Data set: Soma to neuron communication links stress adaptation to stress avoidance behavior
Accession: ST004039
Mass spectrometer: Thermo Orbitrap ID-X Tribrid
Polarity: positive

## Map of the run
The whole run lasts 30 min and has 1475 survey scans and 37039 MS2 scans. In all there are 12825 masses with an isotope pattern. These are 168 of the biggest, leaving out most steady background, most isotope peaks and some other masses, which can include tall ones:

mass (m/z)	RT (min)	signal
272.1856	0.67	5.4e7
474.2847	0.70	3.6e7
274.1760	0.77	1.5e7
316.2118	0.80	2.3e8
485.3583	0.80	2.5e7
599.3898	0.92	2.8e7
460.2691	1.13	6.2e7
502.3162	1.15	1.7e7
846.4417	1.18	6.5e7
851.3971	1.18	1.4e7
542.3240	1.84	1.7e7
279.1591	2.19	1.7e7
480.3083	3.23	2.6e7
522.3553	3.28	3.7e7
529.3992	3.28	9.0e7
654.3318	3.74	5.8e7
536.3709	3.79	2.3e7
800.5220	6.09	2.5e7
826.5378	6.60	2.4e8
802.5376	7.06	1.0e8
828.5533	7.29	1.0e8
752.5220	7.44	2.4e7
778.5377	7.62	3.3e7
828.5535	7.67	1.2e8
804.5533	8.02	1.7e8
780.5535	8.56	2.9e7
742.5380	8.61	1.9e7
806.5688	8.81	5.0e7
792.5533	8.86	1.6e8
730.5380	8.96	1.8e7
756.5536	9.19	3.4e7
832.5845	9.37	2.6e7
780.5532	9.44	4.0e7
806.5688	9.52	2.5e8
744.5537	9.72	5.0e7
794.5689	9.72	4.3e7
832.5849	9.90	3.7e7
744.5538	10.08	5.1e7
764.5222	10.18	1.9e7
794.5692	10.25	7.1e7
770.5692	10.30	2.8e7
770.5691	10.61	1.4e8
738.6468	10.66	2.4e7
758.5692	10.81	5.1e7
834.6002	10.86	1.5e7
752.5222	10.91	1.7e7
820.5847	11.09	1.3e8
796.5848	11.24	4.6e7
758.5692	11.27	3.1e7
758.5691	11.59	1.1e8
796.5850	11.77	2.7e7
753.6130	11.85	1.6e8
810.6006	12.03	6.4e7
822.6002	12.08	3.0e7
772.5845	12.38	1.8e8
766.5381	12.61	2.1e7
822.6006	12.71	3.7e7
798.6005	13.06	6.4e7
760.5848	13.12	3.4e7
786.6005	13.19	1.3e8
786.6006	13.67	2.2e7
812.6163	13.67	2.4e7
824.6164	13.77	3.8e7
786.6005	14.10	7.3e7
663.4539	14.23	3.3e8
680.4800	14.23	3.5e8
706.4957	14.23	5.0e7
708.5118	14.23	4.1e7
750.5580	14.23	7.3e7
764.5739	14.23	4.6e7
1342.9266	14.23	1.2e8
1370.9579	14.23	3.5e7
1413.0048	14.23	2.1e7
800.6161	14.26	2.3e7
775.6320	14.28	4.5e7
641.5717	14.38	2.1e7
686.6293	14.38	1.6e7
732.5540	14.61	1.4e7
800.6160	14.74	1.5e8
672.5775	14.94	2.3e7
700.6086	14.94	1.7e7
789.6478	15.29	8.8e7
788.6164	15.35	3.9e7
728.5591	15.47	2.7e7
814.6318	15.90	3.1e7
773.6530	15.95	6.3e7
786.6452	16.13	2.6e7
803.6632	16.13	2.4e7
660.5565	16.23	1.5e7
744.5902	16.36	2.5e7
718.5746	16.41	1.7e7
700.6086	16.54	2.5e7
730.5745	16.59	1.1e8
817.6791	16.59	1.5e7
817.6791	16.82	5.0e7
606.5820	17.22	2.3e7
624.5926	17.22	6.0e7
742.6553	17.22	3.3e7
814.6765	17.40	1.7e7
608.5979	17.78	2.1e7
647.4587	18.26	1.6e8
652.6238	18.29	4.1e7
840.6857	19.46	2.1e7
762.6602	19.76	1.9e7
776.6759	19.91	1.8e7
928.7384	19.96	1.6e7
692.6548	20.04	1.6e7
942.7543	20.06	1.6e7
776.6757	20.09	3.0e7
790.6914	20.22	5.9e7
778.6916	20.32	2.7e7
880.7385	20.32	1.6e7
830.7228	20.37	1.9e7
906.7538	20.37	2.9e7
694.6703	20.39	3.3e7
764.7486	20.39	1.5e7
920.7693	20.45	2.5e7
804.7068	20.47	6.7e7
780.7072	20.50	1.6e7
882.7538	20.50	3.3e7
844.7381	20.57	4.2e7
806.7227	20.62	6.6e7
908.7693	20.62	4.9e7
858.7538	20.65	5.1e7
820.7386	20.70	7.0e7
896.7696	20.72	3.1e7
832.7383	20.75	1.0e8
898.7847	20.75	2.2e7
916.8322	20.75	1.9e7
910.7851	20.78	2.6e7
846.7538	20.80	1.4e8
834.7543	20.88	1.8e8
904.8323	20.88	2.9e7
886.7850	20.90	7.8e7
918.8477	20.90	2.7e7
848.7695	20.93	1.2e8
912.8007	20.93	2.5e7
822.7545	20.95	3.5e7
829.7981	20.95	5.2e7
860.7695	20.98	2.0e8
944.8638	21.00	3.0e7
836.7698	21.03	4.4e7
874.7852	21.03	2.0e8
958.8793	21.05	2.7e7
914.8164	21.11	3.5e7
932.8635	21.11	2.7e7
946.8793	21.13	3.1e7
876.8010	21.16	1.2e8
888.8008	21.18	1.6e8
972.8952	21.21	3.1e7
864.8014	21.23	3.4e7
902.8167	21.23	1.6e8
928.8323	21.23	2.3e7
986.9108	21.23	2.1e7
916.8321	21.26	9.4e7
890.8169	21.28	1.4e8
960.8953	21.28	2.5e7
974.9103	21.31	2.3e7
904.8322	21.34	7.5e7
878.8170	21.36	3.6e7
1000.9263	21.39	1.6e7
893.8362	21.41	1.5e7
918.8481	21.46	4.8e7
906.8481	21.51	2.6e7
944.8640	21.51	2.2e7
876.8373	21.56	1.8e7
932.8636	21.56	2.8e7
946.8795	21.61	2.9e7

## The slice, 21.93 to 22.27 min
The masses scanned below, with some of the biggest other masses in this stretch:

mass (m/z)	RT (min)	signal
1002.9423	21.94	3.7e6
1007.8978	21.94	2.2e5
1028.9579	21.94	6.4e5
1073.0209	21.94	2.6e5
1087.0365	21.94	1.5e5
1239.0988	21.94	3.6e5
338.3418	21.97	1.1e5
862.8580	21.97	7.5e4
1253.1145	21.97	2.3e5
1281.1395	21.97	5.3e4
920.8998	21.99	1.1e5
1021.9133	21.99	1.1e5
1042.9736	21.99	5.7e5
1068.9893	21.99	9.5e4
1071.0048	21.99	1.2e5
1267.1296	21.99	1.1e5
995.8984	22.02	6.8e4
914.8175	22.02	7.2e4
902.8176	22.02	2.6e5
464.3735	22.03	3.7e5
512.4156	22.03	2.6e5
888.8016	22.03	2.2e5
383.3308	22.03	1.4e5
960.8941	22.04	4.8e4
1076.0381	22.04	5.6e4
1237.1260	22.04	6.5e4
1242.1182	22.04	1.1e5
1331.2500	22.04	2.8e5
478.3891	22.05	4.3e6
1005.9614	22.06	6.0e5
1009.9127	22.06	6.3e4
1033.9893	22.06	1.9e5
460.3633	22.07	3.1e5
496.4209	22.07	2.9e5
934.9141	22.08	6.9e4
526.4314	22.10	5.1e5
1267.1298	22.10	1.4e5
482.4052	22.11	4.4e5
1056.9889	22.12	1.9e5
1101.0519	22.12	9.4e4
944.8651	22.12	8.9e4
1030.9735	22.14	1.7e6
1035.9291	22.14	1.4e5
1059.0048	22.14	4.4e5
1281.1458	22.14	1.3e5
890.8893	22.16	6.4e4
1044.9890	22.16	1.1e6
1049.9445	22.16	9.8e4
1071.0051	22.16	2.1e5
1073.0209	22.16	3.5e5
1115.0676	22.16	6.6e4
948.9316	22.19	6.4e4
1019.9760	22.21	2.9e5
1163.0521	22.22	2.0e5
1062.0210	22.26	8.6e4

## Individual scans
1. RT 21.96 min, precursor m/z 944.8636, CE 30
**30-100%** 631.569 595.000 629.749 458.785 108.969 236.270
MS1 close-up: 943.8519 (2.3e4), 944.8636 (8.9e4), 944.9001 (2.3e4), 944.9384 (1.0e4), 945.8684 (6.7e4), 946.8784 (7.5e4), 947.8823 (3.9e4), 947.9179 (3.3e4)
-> Level 3: TG 57:3 | C60H110O6 | [M+NH4]+.

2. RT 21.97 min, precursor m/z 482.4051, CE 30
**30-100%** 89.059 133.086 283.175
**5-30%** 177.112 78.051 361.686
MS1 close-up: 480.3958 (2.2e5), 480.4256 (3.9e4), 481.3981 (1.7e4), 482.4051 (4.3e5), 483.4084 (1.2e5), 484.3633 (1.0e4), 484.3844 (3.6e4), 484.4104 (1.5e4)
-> Likely formula C25H52O7 ([M+NH4]+, ion C25H56NO7+).
Candidates for C25H52O7 [M+NH4]+, with the chance of each: CCCCCCCCCCCCCOCCOCCOCCOCCOCCOCCO, p=28%; CCCCCCCCCCCC(C)OCCOCCOCCOCCOCCOCCO (in silico), p=6%; not listed, p=66%
Annotated peaks: 283.175 = C12H27O7+

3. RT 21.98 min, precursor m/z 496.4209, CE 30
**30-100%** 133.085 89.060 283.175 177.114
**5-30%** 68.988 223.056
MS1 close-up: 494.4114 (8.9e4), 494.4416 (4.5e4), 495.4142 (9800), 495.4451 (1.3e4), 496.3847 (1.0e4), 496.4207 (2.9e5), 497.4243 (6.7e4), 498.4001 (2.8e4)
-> Composition C26H58NO7+; not identified further.
Annotated peaks: 283.175 = C12H27O7+

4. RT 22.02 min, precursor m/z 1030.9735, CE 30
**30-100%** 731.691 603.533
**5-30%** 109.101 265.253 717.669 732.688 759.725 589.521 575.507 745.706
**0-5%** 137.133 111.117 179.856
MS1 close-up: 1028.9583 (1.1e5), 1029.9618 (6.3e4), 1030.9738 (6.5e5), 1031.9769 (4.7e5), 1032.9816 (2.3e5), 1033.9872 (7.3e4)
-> Best ion formula, uncertain: C66H128NO6+.
Annotated peaks: 109.101 = C8H13+; 111.117 = C8H15+; 137.133 = C10H17+; 265.253 = C18H33O+; 603.533 = C39H71O4+; 731.691 = C48H91O4+; 745.706 = C49H93O4+

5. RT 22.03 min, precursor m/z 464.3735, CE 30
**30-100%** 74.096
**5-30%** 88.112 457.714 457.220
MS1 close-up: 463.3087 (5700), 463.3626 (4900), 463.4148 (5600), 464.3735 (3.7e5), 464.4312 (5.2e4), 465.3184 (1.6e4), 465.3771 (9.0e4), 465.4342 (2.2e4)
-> Composition C28H50NO4+; not identified further.
Annotated peaks: 74.096 = C4H12N+; 88.112 = C5H14N+

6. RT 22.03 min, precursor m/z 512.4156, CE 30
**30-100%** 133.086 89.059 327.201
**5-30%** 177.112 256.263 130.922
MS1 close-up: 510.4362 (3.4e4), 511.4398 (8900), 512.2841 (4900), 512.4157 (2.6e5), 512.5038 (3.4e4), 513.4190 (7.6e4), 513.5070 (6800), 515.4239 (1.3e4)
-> Likely formula C26H54O8 ([M+NH4]+, ion C26H58NO8+).
Annotated peaks: 89.059 = C4H9O2+; 133.086 = C6H13O3+; 177.112 = C8H17O4+; 256.263 = C16H34NO+; 327.201 = C14H31O8+

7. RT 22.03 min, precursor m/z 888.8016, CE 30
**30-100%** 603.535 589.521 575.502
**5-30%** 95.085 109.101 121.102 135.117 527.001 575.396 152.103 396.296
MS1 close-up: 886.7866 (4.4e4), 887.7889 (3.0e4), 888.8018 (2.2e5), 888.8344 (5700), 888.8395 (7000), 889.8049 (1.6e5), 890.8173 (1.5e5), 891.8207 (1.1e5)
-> Level 3: TG 53:3 | C56H102O6 | [M+NH4]+.
Annotated peaks: 95.085 = C7H11+; 109.101 = C8H13+; 121.102 = C9H13+; 135.117 = C10H15+; 575.502 = C37H67O4+; 603.535 = C39H71O4+

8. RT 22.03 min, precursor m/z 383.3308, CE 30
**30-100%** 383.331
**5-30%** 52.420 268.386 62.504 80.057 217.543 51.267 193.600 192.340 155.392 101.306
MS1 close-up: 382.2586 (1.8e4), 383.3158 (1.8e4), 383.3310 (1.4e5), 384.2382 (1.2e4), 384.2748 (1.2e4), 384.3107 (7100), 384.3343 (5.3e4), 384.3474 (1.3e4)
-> Best ion formula, uncertain: C27H43O+. A better scan would help confirm this. Much of the strong signal is not assigned to this ion.

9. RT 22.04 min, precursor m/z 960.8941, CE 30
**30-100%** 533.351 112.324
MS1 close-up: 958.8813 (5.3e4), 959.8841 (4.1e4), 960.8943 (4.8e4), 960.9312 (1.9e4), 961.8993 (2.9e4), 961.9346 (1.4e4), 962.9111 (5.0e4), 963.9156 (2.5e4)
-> Best ion formula, uncertain: C61H118NO6+. A better scan would help confirm this. Much of the strong signal is not assigned to this ion.

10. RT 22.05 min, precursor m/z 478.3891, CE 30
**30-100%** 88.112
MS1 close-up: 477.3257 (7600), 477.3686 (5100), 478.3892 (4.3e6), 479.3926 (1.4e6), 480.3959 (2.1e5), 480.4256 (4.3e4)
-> Composition C29H52NO4+; not identified further. Likely class: Steroids and steroid derivatives. A better scan would help confirm this.
Annotated peaks: 88.112 = C5H14N+

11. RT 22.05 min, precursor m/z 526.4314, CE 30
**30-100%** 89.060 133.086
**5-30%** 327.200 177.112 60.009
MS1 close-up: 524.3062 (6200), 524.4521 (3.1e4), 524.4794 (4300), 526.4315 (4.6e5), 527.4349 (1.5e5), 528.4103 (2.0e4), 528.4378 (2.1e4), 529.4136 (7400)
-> Likely formula C27H56O8 ([M+NH4]+, ion C27H60NO8+). Likely class: Organooxygen compounds.
Candidates for C27H56O8 [M+NH4]+, with the chance of each: CCCCCCCCCCCCCOCCOCCOCCOCCOCCOCCOCCO, p=19%; CCCCCCCCCCCC(C)OCCOCCOCCOCCOCCOCCOCCO (in silico), p=10%; not listed, p=71%
Annotated peaks: 327.200 = C14H31O8+

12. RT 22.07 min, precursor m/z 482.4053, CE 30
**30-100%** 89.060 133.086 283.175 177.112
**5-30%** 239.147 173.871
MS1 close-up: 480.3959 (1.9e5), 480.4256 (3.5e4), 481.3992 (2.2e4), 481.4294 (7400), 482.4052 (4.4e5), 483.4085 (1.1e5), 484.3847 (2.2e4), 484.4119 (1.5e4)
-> Likely formula C25H52O7 ([M+NH4]+, ion C25H56NO7+). Likely class: Organooxygen compounds.
Candidates for C25H52O7 [M+NH4]+, with the chance of each: CCCCCCCCCCCCCOCCOCCOCCOCCOCCOCCO, p=28%; CCCCCCCCCCCC(C)OCCOCCOCCOCCOCCOCCO (in silico), p=6%; not listed, p=66%
Annotated peaks: 283.175 = C12H27O7+

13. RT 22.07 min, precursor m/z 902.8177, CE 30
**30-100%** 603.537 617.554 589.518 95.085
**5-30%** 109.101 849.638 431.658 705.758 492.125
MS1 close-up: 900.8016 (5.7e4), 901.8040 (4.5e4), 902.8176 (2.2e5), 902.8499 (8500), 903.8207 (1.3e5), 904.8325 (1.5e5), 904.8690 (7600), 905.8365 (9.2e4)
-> triacylglycerol; TG 54:3; C57H104O6; [M+NH4]+.
Annotated peaks: 95.085 = C7H11+; 109.101 = C8H13+; 589.518 = C38H69O4+

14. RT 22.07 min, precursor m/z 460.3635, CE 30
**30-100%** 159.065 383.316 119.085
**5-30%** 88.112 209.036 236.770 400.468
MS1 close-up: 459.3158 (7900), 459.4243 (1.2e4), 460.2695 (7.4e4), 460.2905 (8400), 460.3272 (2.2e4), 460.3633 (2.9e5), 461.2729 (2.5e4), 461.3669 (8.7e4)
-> Composition C25H50NO6+; not identified further.
Annotated peaks: 119.085 = C9H11+; 159.065 = C7H11O4+

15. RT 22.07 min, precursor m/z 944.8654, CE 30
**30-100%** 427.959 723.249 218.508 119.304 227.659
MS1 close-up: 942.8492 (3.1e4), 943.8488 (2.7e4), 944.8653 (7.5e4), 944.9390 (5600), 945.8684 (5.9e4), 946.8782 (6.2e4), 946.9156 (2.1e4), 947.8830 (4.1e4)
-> Best ion formula, uncertain: C60H114NO6+. A better scan would help confirm this. Much of the strong signal is not assigned to this ion.

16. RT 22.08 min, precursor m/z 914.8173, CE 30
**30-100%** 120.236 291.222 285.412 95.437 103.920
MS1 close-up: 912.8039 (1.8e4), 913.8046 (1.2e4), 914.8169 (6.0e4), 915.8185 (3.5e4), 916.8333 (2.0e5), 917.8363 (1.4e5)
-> Best ion formula, uncertain: C58H108NO6+. A better scan would help confirm this. Much of the strong signal is not assigned to this ion.

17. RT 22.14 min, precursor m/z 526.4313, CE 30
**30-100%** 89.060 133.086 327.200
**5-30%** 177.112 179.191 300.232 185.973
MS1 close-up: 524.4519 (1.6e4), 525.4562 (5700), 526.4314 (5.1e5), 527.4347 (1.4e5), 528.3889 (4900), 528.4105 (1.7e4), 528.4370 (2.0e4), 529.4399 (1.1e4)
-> Likely formula C27H56O8 ([M+NH4]+, ion C27H60NO8+). Likely class: Organooxygen compounds.
Candidates for C27H56O8 [M+NH4]+, with the chance of each: CCCCCCCCCCCCCOCCOCCOCCOCCOCCOCCOCCO, p=19%; CCCCCCCCCCCC(C)OCCOCCOCCOCCOCCOCCOCCO (in silico), p=10%; not listed, p=71%

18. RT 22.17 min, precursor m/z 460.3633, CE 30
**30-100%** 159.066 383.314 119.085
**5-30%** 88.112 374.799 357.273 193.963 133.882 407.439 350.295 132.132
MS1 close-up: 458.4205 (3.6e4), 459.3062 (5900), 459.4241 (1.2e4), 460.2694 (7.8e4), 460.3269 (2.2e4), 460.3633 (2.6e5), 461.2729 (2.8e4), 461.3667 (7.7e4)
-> Composition C25H50NO6+; not identified further.
Annotated peaks: 119.085 = C9H11+; 159.066 = C7H11O4+; 383.314 = C23H43O4+ (loss of C2H7NO2)

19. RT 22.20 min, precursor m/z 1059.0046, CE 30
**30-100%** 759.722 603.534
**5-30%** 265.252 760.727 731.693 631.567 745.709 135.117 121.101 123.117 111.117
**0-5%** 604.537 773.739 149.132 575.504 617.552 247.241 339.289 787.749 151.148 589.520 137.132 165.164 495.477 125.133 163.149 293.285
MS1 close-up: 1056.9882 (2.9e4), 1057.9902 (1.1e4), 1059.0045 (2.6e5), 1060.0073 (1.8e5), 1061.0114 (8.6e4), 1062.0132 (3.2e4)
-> Best ion formula, uncertain: C68H132NO6+.
Annotated peaks: 111.117 = C8H15+; 121.101 = C9H13+; 123.117 = C9H15+; 135.117 = C10H15+; 265.252 = C18H33O+; 603.534 = C39H71O4+; 759.722 = C50H95O4+

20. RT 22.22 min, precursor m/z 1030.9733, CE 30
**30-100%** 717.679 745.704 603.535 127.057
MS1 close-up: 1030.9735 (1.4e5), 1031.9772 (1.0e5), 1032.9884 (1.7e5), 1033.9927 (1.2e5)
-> Composition C66H128NO6+; not identified further. Likely class: Glycerolipids.
Annotated peaks: 603.535 = C39H71O4+; 745.704 = C49H93O4+

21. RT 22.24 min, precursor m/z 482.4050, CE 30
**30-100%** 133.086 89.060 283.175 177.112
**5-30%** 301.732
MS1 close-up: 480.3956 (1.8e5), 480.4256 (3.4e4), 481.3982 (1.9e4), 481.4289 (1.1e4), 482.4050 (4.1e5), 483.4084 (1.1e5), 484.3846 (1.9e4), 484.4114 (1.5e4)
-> [M+NH4]+ of C25H52O7; a weak lead is CCCCCCCCCCCCCOCCOCCOCCOCCOCCOCCO or something close to it. Likely class: Organooxygen compounds.
Candidates for C25H52O7 [M+NH4]+, with the chance of each: CCCCCCCCCCCCCOCCOCCOCCOCCOCCOCCO, p=32%; not listed, p=68%
Annotated peaks: 283.175 = C12H27O7+

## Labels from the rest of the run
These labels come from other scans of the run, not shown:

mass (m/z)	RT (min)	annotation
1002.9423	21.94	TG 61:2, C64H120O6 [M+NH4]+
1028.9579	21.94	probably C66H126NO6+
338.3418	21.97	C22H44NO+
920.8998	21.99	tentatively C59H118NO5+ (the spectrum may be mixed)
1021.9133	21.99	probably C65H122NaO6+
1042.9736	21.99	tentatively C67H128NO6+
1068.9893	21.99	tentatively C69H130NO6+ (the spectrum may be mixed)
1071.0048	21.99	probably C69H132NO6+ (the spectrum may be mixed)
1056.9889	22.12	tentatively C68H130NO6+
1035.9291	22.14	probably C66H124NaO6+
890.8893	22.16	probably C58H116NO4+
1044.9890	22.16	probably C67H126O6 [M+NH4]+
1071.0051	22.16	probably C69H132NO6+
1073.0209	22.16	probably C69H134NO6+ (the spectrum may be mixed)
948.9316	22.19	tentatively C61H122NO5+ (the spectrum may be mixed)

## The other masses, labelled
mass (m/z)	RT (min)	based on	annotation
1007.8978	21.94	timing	probably [M+Na]+ of the molecule that gives 1002.9423 (TG 61:2)
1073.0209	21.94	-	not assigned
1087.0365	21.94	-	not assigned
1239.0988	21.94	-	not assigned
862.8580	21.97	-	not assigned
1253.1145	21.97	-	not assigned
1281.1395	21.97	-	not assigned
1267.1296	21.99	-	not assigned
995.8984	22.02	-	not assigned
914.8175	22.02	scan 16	tentatively C58H108NO6+ (the spectrum may be mixed)
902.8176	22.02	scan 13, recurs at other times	TG 54:3, C57H104O6 [M+NH4]+ (perhaps background, or a peak's tail)
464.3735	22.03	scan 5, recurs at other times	C28H50NO4+ (perhaps background, or a peak's tail)
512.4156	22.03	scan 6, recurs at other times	probably C26H54O8 [M+NH4]+ (perhaps background, or a peak's tail)
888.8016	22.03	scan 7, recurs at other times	TG 53:3, C56H102O6 [M+NH4]+ (perhaps background, or a peak's tail)
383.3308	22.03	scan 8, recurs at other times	tentatively C27H43O+ (the spectrum may be mixed) (perhaps background, or a peak's tail)
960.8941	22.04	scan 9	tentatively C61H118NO6+ (the spectrum may be mixed)
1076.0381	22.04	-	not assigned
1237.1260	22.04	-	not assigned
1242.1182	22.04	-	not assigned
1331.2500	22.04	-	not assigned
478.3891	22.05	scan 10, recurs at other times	probably C29H52NO4+ (perhaps background, or a peak's tail)
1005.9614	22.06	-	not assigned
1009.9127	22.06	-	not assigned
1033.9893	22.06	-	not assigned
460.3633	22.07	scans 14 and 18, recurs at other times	C25H50NO6+ (perhaps background, or a peak's tail)
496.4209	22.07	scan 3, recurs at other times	C26H58NO7+ (perhaps background, or a peak's tail)
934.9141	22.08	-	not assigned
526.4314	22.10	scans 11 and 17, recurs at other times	probably C27H56O8 [M+NH4]+ (perhaps background, or a peak's tail)
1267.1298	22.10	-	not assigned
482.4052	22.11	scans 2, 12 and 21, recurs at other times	tentatively CCCCCCCCCCCCCOCCOCCOCCOCCOCCOCCO or an isomer, C25H52O7 [M+NH4]+, usually a lab contaminant (perhaps background, or a peak's tail)
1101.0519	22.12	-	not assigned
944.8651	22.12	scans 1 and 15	TG 57:3, C60H110O6 [M+NH4]+
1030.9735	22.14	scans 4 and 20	tentatively C66H128NO6+
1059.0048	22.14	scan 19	tentatively C68H132NO6+
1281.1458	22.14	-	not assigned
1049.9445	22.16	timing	probably [M+Na]+ of the molecule that gives 1044.9890 (C67H126O6)
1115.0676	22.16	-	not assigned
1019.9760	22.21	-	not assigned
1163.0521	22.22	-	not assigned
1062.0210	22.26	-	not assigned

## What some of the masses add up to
- At 21.94 min, 2 masses probably come from one molecule, TG 61:2 (C64H120O6): 1002.9423 [M+NH4]+ and 1007.8978 [M+Na]+.
- At 22.16 min, 2 masses probably come from one molecule, C67H126O6: 1044.9890 [M+NH4]+ and 1049.9445 [M+Na]+.